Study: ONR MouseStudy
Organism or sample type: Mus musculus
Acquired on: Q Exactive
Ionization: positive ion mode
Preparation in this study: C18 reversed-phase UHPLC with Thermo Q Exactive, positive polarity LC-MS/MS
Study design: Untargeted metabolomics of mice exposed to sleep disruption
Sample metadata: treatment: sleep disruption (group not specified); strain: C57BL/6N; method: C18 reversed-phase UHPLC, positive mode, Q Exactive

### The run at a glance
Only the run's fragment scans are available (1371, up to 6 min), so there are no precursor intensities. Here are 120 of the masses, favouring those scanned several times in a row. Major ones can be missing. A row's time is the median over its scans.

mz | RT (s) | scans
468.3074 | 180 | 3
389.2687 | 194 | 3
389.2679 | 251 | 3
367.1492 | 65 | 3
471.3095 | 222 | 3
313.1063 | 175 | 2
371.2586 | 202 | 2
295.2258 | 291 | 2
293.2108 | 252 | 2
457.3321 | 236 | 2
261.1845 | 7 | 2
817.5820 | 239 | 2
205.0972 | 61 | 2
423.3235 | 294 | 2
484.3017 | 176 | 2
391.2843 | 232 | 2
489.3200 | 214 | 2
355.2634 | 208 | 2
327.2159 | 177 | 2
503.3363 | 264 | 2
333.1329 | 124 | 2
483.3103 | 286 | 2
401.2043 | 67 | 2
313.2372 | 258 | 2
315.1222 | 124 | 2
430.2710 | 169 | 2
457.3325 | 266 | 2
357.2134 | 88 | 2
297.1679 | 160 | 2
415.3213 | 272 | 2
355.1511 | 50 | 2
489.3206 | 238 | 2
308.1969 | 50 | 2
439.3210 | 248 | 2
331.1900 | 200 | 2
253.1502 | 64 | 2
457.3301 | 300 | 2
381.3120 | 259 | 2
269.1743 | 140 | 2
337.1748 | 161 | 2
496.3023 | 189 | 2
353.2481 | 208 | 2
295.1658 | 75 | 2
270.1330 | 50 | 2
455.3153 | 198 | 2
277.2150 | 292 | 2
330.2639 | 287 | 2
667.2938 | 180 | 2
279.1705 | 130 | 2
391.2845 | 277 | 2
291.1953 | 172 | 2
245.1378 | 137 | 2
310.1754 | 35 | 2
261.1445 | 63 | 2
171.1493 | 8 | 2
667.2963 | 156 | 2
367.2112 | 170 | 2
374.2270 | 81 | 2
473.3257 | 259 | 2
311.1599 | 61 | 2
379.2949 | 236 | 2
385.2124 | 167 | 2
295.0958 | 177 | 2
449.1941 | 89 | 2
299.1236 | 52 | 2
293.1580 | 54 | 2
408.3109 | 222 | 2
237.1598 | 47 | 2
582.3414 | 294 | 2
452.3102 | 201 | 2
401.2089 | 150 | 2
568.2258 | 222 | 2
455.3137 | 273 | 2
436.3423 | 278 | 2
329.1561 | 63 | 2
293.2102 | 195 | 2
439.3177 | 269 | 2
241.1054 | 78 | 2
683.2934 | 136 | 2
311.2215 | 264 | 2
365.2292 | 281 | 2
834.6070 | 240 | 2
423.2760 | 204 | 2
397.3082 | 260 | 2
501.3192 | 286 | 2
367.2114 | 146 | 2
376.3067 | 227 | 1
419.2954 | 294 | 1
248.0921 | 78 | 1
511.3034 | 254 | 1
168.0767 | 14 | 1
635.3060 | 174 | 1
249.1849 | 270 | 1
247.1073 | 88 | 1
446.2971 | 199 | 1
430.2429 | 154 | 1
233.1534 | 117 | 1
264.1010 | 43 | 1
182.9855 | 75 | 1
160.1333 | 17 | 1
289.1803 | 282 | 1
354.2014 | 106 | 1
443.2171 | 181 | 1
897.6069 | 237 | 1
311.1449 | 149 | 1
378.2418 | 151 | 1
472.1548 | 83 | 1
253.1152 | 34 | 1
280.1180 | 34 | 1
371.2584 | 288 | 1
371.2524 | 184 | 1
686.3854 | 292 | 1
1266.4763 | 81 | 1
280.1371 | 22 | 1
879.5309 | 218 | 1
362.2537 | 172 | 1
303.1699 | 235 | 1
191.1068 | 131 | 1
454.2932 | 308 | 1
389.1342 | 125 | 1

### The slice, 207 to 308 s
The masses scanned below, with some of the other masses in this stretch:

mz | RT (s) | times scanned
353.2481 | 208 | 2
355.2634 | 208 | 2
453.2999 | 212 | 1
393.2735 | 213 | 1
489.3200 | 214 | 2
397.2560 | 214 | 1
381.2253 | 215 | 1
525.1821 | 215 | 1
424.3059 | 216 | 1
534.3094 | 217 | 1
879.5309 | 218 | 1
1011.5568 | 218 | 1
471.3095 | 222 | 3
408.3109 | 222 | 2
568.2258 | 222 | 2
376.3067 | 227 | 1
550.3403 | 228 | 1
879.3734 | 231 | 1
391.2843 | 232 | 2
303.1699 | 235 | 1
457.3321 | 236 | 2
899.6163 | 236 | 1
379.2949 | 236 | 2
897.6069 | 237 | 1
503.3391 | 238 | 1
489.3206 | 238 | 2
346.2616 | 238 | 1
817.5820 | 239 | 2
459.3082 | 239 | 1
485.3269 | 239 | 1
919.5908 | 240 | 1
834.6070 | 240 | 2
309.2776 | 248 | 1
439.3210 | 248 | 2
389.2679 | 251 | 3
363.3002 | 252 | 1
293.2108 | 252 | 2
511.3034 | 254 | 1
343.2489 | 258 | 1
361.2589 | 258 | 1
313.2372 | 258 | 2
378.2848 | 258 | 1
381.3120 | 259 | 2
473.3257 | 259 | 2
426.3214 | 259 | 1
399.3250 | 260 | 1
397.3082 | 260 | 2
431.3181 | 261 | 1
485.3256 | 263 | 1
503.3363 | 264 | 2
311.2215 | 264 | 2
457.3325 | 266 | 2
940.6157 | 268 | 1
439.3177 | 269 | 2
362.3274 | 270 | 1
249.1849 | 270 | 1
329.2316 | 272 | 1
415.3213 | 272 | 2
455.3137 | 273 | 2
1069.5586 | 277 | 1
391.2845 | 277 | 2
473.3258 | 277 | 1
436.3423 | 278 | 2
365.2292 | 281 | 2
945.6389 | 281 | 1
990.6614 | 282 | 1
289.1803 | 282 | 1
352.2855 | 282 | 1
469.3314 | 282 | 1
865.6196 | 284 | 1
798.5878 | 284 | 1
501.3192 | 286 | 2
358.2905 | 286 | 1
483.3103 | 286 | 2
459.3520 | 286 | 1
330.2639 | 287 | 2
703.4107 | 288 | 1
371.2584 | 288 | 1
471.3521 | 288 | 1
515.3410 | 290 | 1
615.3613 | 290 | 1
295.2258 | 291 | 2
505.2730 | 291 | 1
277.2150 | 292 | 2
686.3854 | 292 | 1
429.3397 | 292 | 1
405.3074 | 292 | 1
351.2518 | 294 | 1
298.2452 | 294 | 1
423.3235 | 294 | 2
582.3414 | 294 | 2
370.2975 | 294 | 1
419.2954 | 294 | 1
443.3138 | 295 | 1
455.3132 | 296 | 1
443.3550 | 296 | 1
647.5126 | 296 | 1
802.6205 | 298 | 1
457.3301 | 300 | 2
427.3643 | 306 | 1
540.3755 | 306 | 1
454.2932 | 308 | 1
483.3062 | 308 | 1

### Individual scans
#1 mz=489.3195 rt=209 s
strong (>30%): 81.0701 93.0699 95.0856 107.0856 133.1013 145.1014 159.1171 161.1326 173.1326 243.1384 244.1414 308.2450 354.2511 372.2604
Tentative composition C29H45O6+.
Peak assignments: 81.0701 C6H9+; 93.0699 C7H9+; 95.0856 C7H11+; 107.0856 C8H11+; 145.1014 C11H13+; 159.1171 C12H15+; 161.1326 C12H17+; 173.1326 C13H17+; 243.1384 C16H19O2+

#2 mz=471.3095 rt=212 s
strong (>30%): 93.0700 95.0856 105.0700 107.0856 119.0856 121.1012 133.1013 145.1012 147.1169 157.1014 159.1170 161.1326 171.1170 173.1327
Fragments with one fitting formula: 173.1327 C13H17+, 171.1170 C13H15+, 161.1326 C12H17+, 159.1170 C12H15+, 157.1014 C12H13+, 147.1169 C11H15+, 145.1012 C11H13+, 119.0856 C9H11+, 107.0856 C8H11+, 105.0700 C8H9+, 95.0856 C7H11+, 93.0700 C7H9+.

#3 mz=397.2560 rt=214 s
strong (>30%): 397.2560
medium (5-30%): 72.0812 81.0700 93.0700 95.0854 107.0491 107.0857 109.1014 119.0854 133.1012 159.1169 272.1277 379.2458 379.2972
Losses from the precursor: H2O to 379.2458. Fragments with one fitting formula: 159.1169 C12H15+, 119.0854 C9H11+, 109.1014 C8H13+, 107.0857 C8H11+, 95.0854 C7H11+, 93.0700 C7H9+, 81.0700 C6H9+, 72.0812 C4H10N+.

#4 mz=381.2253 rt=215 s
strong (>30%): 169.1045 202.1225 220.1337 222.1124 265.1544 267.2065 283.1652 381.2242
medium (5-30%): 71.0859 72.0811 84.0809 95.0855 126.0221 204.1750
Fragments with one fitting formula: 95.0855 C7H11+, 84.0809 C5H10N+, 72.0811 C4H10N+, 71.0859 C5H11+. Possible markers: 84.0809 (lysine or pipecolate immonium).

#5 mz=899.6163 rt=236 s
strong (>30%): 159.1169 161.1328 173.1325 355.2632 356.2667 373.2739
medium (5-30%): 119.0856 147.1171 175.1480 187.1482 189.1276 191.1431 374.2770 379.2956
Fragments with one fitting formula: 173.1325 C13H17+, 161.1328 C12H17+, 159.1169 C12H15+, 147.1171 C11H15+, 119.0856 C9H11+.

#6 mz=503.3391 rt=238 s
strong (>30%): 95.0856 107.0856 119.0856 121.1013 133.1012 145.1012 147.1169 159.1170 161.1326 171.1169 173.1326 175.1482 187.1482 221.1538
Formula C30H46O6, ion [M+H]+. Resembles ilexgeninA (CC1CCC2(C(=O)O)CCC3(C)C(=CCC4C5(C)CCC(O)C(C)(C(=O)O)C5CCC43C)C2C1(C)O) but not peak for peak; possibly an isomer.
Peak assignments: 95.0856 C7H11+; 107.0856 C8H11+; 119.0856 C9H11+; 145.1012 C11H13+; 147.1169 C11H15+; 159.1170 C12H15+; 161.1326 C12H17+; 171.1169 C13H15+; 173.1326 C13H17+; 175.1482 C13H19+; 187.1482 C14H19+; 221.1538 C14H21O2+

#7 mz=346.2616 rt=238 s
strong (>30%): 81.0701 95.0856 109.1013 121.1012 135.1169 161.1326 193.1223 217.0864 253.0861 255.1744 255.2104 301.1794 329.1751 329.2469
Fragments with one fitting formula: 135.1169 C10H15+, 109.1013 C8H13+, 95.0856 C7H11+, 81.0701 C6H9+.

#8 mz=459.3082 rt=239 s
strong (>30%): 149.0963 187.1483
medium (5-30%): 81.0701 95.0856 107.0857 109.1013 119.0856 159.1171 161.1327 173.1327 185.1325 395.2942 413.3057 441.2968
Tentative composition C28H43O5+. A better scan would help confirm this.
Peak assignments: 81.0701 C6H9+; 95.0856 C7H11+; 107.0857 C8H11+; 109.1013 C8H13+; 119.0856 C9H11+; 149.0963 C10H13O+; 159.1171 C12H15+; 161.1327 C12H17+; 173.1327 C13H17+; 185.1325 C14H17+; 187.1483 C14H19+; 395.2942 C27H39O2+ loss of CH2O2 + H2O; 413.3057 C27H41O3+ loss of CH2O2

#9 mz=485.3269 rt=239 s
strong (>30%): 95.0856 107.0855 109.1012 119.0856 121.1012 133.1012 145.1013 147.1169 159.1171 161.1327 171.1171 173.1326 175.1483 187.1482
Comes out with scan 6, and together they fit one molecule, C30H46O6, as [M+H]+ there and [M+H-H2O]+ here. So this ion is probably C30H45O5+.
Peak assignments: 95.0856 C7H11+; 107.0855 C8H11+; 109.1012 C8H13+; 119.0856 C9H11+; 145.1013 C11H13+; 147.1169 C11H15+; 159.1171 C12H15+; 161.1327 C12H17+; 171.1171 C13H15+; 173.1326 C13H17+; 175.1483 C13H19+; 187.1482 C14H19+

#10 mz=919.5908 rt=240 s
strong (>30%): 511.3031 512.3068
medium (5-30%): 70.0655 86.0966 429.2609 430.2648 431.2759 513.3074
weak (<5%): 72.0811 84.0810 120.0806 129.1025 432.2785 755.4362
Fragments with one fitting formula: 86.0966 C5H12N+, 70.0655 C4H8N+.

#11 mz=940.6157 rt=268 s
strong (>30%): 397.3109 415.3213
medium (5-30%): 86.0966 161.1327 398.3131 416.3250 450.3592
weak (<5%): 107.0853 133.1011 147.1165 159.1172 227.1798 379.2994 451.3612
Fragments with one fitting formula: 161.1327 C12H17+, 86.0966 C5H12N+.

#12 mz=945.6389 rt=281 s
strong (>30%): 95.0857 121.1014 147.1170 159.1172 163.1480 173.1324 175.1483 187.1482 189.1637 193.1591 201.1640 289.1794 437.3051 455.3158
Tentative composition C58H89O10+. This ion alone may not settle the call.
Peak assignments: 95.0857 C7H11+; 147.1170 C11H15+; 159.1172 C12H15+; 163.1480 C12H19+; 173.1324 C13H17+; 175.1483 C13H19+; 187.1482 C14H19+; 189.1637 C14H21+; 193.1591 C13H21O+; 201.1640 C15H21+; 289.1794 C18H25O3+; 437.3051 C29H41O3+; 455.3158 C29H43O4+

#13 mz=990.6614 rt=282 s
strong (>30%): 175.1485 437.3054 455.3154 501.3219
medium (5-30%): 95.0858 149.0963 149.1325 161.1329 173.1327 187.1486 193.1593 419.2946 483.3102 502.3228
Fragments with one fitting formula: 173.1327 C13H17+, 161.1329 C12H17+, 149.1325 C11H17+, 149.0963 C10H13O+, 95.0858 C7H11+.

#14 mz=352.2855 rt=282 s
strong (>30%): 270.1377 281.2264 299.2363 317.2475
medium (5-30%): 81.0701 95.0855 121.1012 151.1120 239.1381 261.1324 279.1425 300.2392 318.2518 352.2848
C21H38NO3+; most likely C21H34O3 as [M+NH4]+. No structure assigned.
Chance of each structure for C21H34O3 [M+NH4]+: 5alpha-pregnan-3alpha,11beta-diol-20-one, CC(=O)C1CCC2C3CCC4CC(O)CCC4(C)C3C(O)CC12C 0.14; CC(=O)C1CCC2C3CC(O)C4CC(O)CCC4(C)C3CCC12C 0.10; 3alpha,12alpha-Dihydroxy-5beta-pregnan-20-one, CC(=O)C1CCC2C3CCC4CC(O)CCC4(C)C3CC(O)C12C 0.04; CC(=O)C1(O)CCC2C3CCC4CC(O)CCC4(C)C3CCC21C 0.04; other 0.68
Peak assignments: 81.0701 C6H9+; 95.0855 C7H11+; 151.1120 C10H15O+; 281.2264 C21H29+; 299.2363 C21H31O+ loss of 2 H2O + NH3; 317.2475 C21H33O2+ loss of H2O + NH3; 352.2848 precursor

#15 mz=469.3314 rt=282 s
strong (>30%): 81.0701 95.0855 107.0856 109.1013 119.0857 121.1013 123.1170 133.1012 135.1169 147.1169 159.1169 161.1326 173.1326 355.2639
Composition C30H45O4+; not identified further. A better scan would help confirm this.
Peak assignments: 81.0701 C6H9+; 95.0855 C7H11+; 107.0856 C8H11+; 109.1013 C8H13+; 119.0857 C9H11+; 123.1170 C9H15+; 135.1169 C10H15+; 147.1169 C11H15+; 159.1169 C12H15+; 161.1326 C12H17+; 173.1326 C13H17+; 355.2639 C24H35O2+

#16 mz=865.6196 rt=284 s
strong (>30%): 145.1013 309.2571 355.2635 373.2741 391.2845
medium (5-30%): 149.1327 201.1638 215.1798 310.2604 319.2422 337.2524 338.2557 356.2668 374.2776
Fragments with one fitting formula: 149.1327 C11H17+, 145.1013 C11H13+.

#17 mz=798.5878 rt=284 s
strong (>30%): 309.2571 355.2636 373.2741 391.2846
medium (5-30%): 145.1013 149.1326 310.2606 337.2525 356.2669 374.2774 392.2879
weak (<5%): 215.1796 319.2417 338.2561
[2M+NH4]+ of C24H38O4; probably 12-Ketolithocholic acid, CC(CCC(=O)O)C1CCC2C3CCC4CC(O)CCC4(C)C3CC(=O)C12C or a near isomer. Likely class: Steroids and steroid derivatives. This ion alone may not settle the call.
Peak assignments: 145.1013 C11H13+; 149.1326 C11H17+; 215.1796 C16H23+; 309.2571 C23H33+; 319.2417 C24H31+; 337.2525 C24H33O+; 355.2636 C24H35O2+; 373.2741 C24H37O3+; 391.2846 C24H39O4+

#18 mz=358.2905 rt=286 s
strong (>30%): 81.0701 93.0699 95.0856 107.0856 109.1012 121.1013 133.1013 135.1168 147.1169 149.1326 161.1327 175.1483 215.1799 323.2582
Fragments with one fitting formula: 149.1326 C11H17+, 147.1169 C11H15+, 135.1168 C10H15+, 109.1012 C8H13+, 107.0856 C8H11+, 95.0856 C7H11+, 93.0699 C7H9+, 81.0701 C6H9+.

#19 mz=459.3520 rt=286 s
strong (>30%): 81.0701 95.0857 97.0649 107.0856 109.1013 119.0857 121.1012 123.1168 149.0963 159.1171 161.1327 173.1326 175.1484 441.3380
Candidate ion formulas, none certain: C26H51O4S+, score 0.23. Fragments with one fitting formula: 173.1326 C13H17+, 161.1327 C12H17+, 159.1171 C12H15+, 149.0963 C10H13O+, 123.1168 C9H15+, 119.0857 C9H11+, 109.1013 C8H13+, 107.0856 C8H11+, 97.0649 C6H9O+, 95.0857 C7H11+, 81.0701 C6H9+.

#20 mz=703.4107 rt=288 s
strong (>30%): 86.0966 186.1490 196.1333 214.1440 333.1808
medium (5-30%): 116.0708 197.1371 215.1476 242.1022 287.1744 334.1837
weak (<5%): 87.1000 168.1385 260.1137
Tentative composition C33H59N4O12+.
Peak assignments: 86.0966 C5H12N+; 116.0708 C5H10NO2+; 168.1385 C10H18NO+; 186.1490 C10H20NO2+; 196.1333 C11H18NO2+; 214.1440 C11H20NO3+; 242.1022 C11H16NO5+; 260.1137 C11H18NO6+; 287.1744 C17H23N2O2+; 333.1808 C18H25N2O4+

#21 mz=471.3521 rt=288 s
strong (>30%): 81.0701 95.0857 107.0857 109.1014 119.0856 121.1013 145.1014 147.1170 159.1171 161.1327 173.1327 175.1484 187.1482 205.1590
Candidate ion formulas, none certain: C24H47N4O5+, score 0.17. Fragments with one fitting formula: 173.1327 C13H17+, 161.1327 C12H17+, 159.1171 C12H15+, 147.1170 C11H15+, 145.1014 C11H13+, 119.0856 C9H11+, 109.1014 C8H13+, 107.0857 C8H11+, 95.0857 C7H11+, 81.0701 C6H9+.

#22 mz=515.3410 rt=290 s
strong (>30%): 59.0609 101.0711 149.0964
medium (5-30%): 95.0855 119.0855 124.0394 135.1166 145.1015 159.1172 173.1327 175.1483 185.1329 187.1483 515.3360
Fragments with one fitting formula: 173.1327 C13H17+, 159.1172 C12H15+, 149.0964 C10H13O+, 145.1015 C11H13+, 135.1166 C10H15+, 124.0394 C6H6NO2+, 119.0855 C9H11+, 101.0711 C4H9N2O+, 95.0855 C7H11+, 59.0609 C2H7N2+.

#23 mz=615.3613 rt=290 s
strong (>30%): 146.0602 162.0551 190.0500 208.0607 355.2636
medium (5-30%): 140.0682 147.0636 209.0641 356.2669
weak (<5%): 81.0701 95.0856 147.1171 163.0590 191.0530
Tentative composition C34H51N2O8+. Likely class: Steroids and steroid derivatives.
Peak assignments: 146.0602 C9H8NO+; 162.0551 C9H8NO2+; 190.0500 C10H8NO3+; 208.0607 C10H10NO4+; 355.2636 C24H35O2+

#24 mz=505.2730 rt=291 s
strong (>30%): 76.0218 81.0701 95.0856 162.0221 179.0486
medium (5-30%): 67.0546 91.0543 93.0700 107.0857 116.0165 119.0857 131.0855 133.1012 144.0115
Tentative composition C27H41N2O5S+.
Peak assignments: 67.0546 C5H7+; 76.0218 C2H6NS+; 81.0701 C6H9+; 91.0543 C7H7+; 93.0700 C7H9+; 95.0856 C7H11+; 107.0857 C8H11+; 116.0165 C4H6NOS+; 119.0857 C9H11+; 131.0855 C10H11+; 144.0115 C5H6NO2S+; 162.0221 C5H8NO3S+

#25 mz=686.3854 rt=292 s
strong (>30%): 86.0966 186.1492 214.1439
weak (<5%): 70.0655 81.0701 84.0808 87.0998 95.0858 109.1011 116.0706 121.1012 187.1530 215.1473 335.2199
Candidate ion formulas, none certain: C33H56N3O12+, score 0.10. Fragments with one fitting formula: 86.0966 C5H12N+. Possible markers: 86.0966 (leucine or isoleucine immonium).

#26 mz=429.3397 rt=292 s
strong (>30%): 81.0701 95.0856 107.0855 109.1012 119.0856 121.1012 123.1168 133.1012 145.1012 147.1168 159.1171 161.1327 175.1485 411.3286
Losses from the precursor: H2O to 411.3286. Fragments with one fitting formula: 161.1327 C12H17+, 159.1171 C12H15+, 147.1168 C11H15+, 145.1012 C11H13+, 123.1168 C9H15+, 119.0856 C9H11+, 109.1012 C8H13+, 107.0855 C8H11+, 95.0856 C7H11+, 81.0701 C6H9+.

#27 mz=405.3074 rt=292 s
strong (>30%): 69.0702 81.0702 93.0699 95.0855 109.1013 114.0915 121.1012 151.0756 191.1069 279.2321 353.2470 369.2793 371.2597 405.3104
Fragments with one fitting formula: 114.0915 C6H12NO+, 109.1013 C8H13+, 95.0855 C7H11+, 93.0699 C7H9+, 81.0702 C6H9+, 69.0702 C5H9+.

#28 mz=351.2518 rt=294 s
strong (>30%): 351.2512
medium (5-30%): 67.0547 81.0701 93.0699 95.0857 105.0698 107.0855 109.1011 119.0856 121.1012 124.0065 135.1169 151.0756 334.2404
Tentative composition C21H35O4+. A better scan would help confirm this.
Peak assignments: 67.0547 C5H7+; 81.0701 C6H9+; 93.0699 C7H9+; 95.0857 C7H11+; 105.0698 C8H9+; 107.0855 C8H11+; 109.1011 C8H13+; 119.0856 C9H11+; 135.1169 C10H15+; 151.0756 C9H11O2+; 351.2512 precursor

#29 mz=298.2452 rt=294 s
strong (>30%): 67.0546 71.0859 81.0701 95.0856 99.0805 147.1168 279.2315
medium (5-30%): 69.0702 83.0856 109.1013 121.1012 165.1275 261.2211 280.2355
Tentative composition C18H33O3+. The selected precursor is its M+1 isotope peak.

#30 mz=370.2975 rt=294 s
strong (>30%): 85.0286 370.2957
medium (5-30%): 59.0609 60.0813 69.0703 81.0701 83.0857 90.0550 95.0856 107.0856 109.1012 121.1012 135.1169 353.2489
Tentative composition C21H40NO4+.
Peak assignments: 60.0813 C3H10N+; 69.0703 C5H9+; 81.0701 C6H9+; 83.0857 C6H11+; 85.0286 C4H5O2+; 90.0550 C3H8NO2+; 95.0856 C7H11+; 107.0856 C8H11+; 109.1012 C8H13+; 135.1169 C10H15+; 370.2957 precursor

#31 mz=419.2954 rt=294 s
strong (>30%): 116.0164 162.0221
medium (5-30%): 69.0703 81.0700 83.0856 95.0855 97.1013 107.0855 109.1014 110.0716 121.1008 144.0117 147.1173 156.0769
Tentative composition C29H39O2+. Possibly formed in the source.
Peak assignments: 69.0703 C5H9+; 81.0700 C6H9+; 83.0856 C6H11+; 95.0855 C7H11+; 97.1013 C7H13+; 107.0855 C8H11+; 109.1014 C8H13+; 147.1173 C11H15+

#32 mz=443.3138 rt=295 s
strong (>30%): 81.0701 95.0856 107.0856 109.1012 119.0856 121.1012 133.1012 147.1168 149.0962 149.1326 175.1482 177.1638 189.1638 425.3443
C28H43O4+; most likely C28H42O4 as [M+H]+. No structure assigned.
Chance of each structure for C28H42O4 [M+H]+: Triptocalline A, CC1=C2CCC3C(C)(CCC4(C)C5CC(C)C(=O)C(O)C5(C)CCC34C)C2CC(O)C1=O 0.11; Ilekudinnol B, C=C1C(O)C(O)CC2(C)C1CCC1C3CCC4(C(=O)O)CCC(C)C(C)C4C3=CCC12C 0.06; other 0.83
Peak assignments: 81.0701 C6H9+; 95.0856 C7H11+; 107.0856 C8H11+; 109.1012 C8H13+; 119.0856 C9H11+; 147.1168 C11H15+; 149.0962 C10H13O+; 149.1326 C11H17+; 175.1482 C13H19+; 177.1638 C13H21+; 189.1638 C14H21+

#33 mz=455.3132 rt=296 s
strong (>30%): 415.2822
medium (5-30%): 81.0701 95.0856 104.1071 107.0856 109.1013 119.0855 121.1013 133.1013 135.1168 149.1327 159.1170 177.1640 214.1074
Tentative composition C29H43O4+.
Peak assignments: 81.0701 C6H9+; 95.0856 C7H11+; 107.0856 C8H11+; 109.1013 C8H13+; 119.0855 C9H11+; 135.1168 C10H15+; 149.1327 C11H17+; 159.1170 C12H15+; 177.1640 C13H21+; 415.2822 C26H39O4+ loss of C3H4

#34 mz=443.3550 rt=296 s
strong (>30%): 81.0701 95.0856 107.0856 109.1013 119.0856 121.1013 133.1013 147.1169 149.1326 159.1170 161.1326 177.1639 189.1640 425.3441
C29H47O3+; most likely C29H46O3 as [M+H]+. No structure assigned.
Peak assignments: 81.0701 C6H9+; 95.0856 C7H11+; 107.0856 C8H11+; 109.1013 C8H13+; 119.0856 C9H11+; 147.1169 C11H15+; 149.1326 C11H17+; 159.1170 C12H15+; 161.1326 C12H17+; 177.1639 C13H21+; 189.1640 C14H21+

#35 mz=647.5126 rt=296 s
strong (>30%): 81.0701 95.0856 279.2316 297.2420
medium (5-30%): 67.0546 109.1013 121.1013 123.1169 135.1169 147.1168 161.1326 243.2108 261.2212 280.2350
Tentative composition C36H71O9+. This ion alone may not settle the call.
Peak assignments: 67.0546 C5H7+; 81.0701 C6H9+; 95.0856 C7H11+; 109.1013 C8H13+; 123.1169 C9H15+; 135.1169 C10H15+; 147.1168 C11H15+; 161.1326 C12H17+; 243.2108 C18H27+; 261.2212 C18H29O+; 279.2316 C18H31O2+; 297.2420 C18H33O3+

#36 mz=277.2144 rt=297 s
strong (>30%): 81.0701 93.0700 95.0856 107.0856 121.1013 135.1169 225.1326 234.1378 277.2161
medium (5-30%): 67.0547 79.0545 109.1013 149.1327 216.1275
Composition C18H29O2+; not identified further.
Peak assignments: 67.0547 C5H7+; 79.0545 C6H7+; 81.0701 C6H9+; 93.0700 C7H9+; 95.0856 C7H11+; 107.0856 C8H11+; 109.1013 C8H13+; 135.1169 C10H15+; 149.1327 C11H17+; 277.2161 precursor

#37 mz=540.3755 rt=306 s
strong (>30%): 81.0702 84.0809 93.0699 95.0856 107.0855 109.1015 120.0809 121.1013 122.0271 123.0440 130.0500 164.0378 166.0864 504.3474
Candidate ion formulas, none certain: C27H58NO5S2+, score 0.59. Under C27H58NO5S2+: assigned ions: 166.0864 C9H12NO2+, 164.0378 C5H10NO3S+, 130.0500 C5H8NO3+, 123.0440 C7H7O2+, 122.0271 C3H8NO2S+, 120.0809 C8H10N+, 109.1015 C8H13+, 107.0855 C8H11+, 95.0856 C7H11+, 93.0699 C7H9+, 84.0809 C5H10N+, 81.0702 C6H9+.

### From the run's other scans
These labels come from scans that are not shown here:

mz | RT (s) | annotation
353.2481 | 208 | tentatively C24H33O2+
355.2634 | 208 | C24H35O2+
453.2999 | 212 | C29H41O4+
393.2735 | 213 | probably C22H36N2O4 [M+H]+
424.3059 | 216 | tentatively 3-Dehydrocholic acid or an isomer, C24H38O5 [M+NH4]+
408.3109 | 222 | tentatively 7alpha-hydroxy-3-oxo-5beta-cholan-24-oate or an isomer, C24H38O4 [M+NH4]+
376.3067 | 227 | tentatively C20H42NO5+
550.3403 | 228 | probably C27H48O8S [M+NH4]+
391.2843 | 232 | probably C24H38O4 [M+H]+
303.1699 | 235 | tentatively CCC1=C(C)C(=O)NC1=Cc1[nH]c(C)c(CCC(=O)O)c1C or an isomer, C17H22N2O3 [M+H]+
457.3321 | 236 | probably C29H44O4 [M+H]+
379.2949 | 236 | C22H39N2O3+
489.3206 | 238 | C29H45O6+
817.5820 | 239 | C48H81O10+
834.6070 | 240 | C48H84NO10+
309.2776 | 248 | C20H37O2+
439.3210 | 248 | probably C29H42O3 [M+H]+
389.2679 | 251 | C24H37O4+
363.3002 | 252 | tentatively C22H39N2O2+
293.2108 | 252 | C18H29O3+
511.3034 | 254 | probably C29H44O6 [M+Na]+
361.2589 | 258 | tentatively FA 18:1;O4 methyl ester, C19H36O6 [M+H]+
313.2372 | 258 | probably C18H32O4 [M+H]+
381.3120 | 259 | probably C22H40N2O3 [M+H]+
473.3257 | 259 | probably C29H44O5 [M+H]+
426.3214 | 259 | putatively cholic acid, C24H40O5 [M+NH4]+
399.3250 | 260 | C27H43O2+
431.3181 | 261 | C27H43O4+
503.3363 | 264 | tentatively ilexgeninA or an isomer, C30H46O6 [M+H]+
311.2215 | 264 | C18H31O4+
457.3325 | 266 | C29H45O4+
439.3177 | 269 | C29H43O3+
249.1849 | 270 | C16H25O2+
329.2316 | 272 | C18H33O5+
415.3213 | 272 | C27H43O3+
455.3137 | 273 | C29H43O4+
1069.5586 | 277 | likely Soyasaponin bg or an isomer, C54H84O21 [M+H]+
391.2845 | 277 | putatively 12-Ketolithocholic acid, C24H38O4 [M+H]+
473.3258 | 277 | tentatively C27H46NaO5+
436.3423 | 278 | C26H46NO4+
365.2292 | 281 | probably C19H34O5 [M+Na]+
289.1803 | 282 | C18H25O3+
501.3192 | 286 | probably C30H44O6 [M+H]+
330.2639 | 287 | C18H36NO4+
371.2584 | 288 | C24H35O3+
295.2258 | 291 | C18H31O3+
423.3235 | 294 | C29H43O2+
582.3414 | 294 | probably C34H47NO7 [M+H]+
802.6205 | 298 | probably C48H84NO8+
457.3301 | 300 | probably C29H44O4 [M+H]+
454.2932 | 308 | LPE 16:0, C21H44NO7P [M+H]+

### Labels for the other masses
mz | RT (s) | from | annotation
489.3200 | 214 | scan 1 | tentatively C29H45O6+
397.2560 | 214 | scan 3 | no label
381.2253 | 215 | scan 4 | no label
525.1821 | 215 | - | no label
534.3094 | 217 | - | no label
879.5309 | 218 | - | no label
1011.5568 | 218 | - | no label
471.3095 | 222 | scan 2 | no label
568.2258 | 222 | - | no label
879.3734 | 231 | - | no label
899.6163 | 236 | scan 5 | no label
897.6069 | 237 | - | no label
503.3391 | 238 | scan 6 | tentatively ilexgeninA or an isomer, C30H46O6 [M+H]+
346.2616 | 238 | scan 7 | no label
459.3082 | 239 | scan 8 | tentatively C28H43O5+
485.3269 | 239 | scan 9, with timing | probably [M+H-H2O]+ of the molecule that gives 503.3391 (tentatively ilexgeninA or an isomer)
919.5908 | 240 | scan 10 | no label
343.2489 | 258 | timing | probably [M+H-H2O]+ of the molecule that gives 361.2589 (tentatively FA 18:1;O4 methyl ester)
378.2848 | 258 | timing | probably [M+NH4]+ of the molecule that gives 361.2589 (tentatively FA 18:1;O4 methyl ester)
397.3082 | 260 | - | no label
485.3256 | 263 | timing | probably [M+H-H2O]+ of the molecule that gives 503.3363 (tentatively ilexgeninA or an isomer)
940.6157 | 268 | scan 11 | no label
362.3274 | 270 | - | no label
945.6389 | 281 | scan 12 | tentatively C58H89O10+
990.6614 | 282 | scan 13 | no label
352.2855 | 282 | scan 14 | probably C21H34O3 [M+NH4]+
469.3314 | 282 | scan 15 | probably C30H45O4+
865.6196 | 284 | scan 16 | no label
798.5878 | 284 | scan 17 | likely 12-Ketolithocholic acid or an isomer, C24H38O4 [2M+NH4]+
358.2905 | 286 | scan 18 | no label
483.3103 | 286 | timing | probably [M+H-H2O]+ of the molecule that gives 501.3192 (C30H44O6)
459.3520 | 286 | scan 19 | no label
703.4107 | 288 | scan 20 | tentatively C33H59N4O12+
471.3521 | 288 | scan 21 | no label
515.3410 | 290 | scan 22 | no label
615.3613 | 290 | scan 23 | tentatively C34H51N2O8+
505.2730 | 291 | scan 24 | tentatively C27H41N2O5S+
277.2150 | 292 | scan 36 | C18H29O2+
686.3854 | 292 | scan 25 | no label
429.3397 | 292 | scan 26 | no label
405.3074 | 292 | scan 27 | no label
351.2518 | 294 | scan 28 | tentatively C21H35O4+
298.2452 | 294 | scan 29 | perhaps an isotope peak of C18H33O3+
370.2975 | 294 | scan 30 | tentatively C21H40NO4+
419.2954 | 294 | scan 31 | tentatively C29H39O2+
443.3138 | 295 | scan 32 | probably C28H42O4 [M+H]+
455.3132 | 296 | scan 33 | tentatively C29H43O4+
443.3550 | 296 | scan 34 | probably C29H46O3 [M+H]+
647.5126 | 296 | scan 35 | tentatively C36H71O9+
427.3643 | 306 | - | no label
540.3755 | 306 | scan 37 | no label
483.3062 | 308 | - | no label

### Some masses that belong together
- At 238 s, 2 masses probably come from one molecule, tentatively ilexgeninA or an isomer (C30H46O6): 503.3391 [M+H]+ and 485.3269 [M+H-H2O]+.
- At 258 s, 3 masses probably come from one molecule, tentatively FA 18:1;O4 methyl ester (C19H36O6): 361.2589 [M+H]+, 378.2848 [M+NH4]+ and 343.2489 [M+H-H2O]+.
- At 264 s, 2 masses probably come from one molecule, tentatively ilexgeninA or an isomer (C30H46O6): 503.3363 [M+H]+ and 485.3256 [M+H-H2O]+.
- At 286 s, 2 masses probably come from one molecule, C30H44O6: 501.3192 [M+H]+ and 483.3103 [M+H-H2O]+.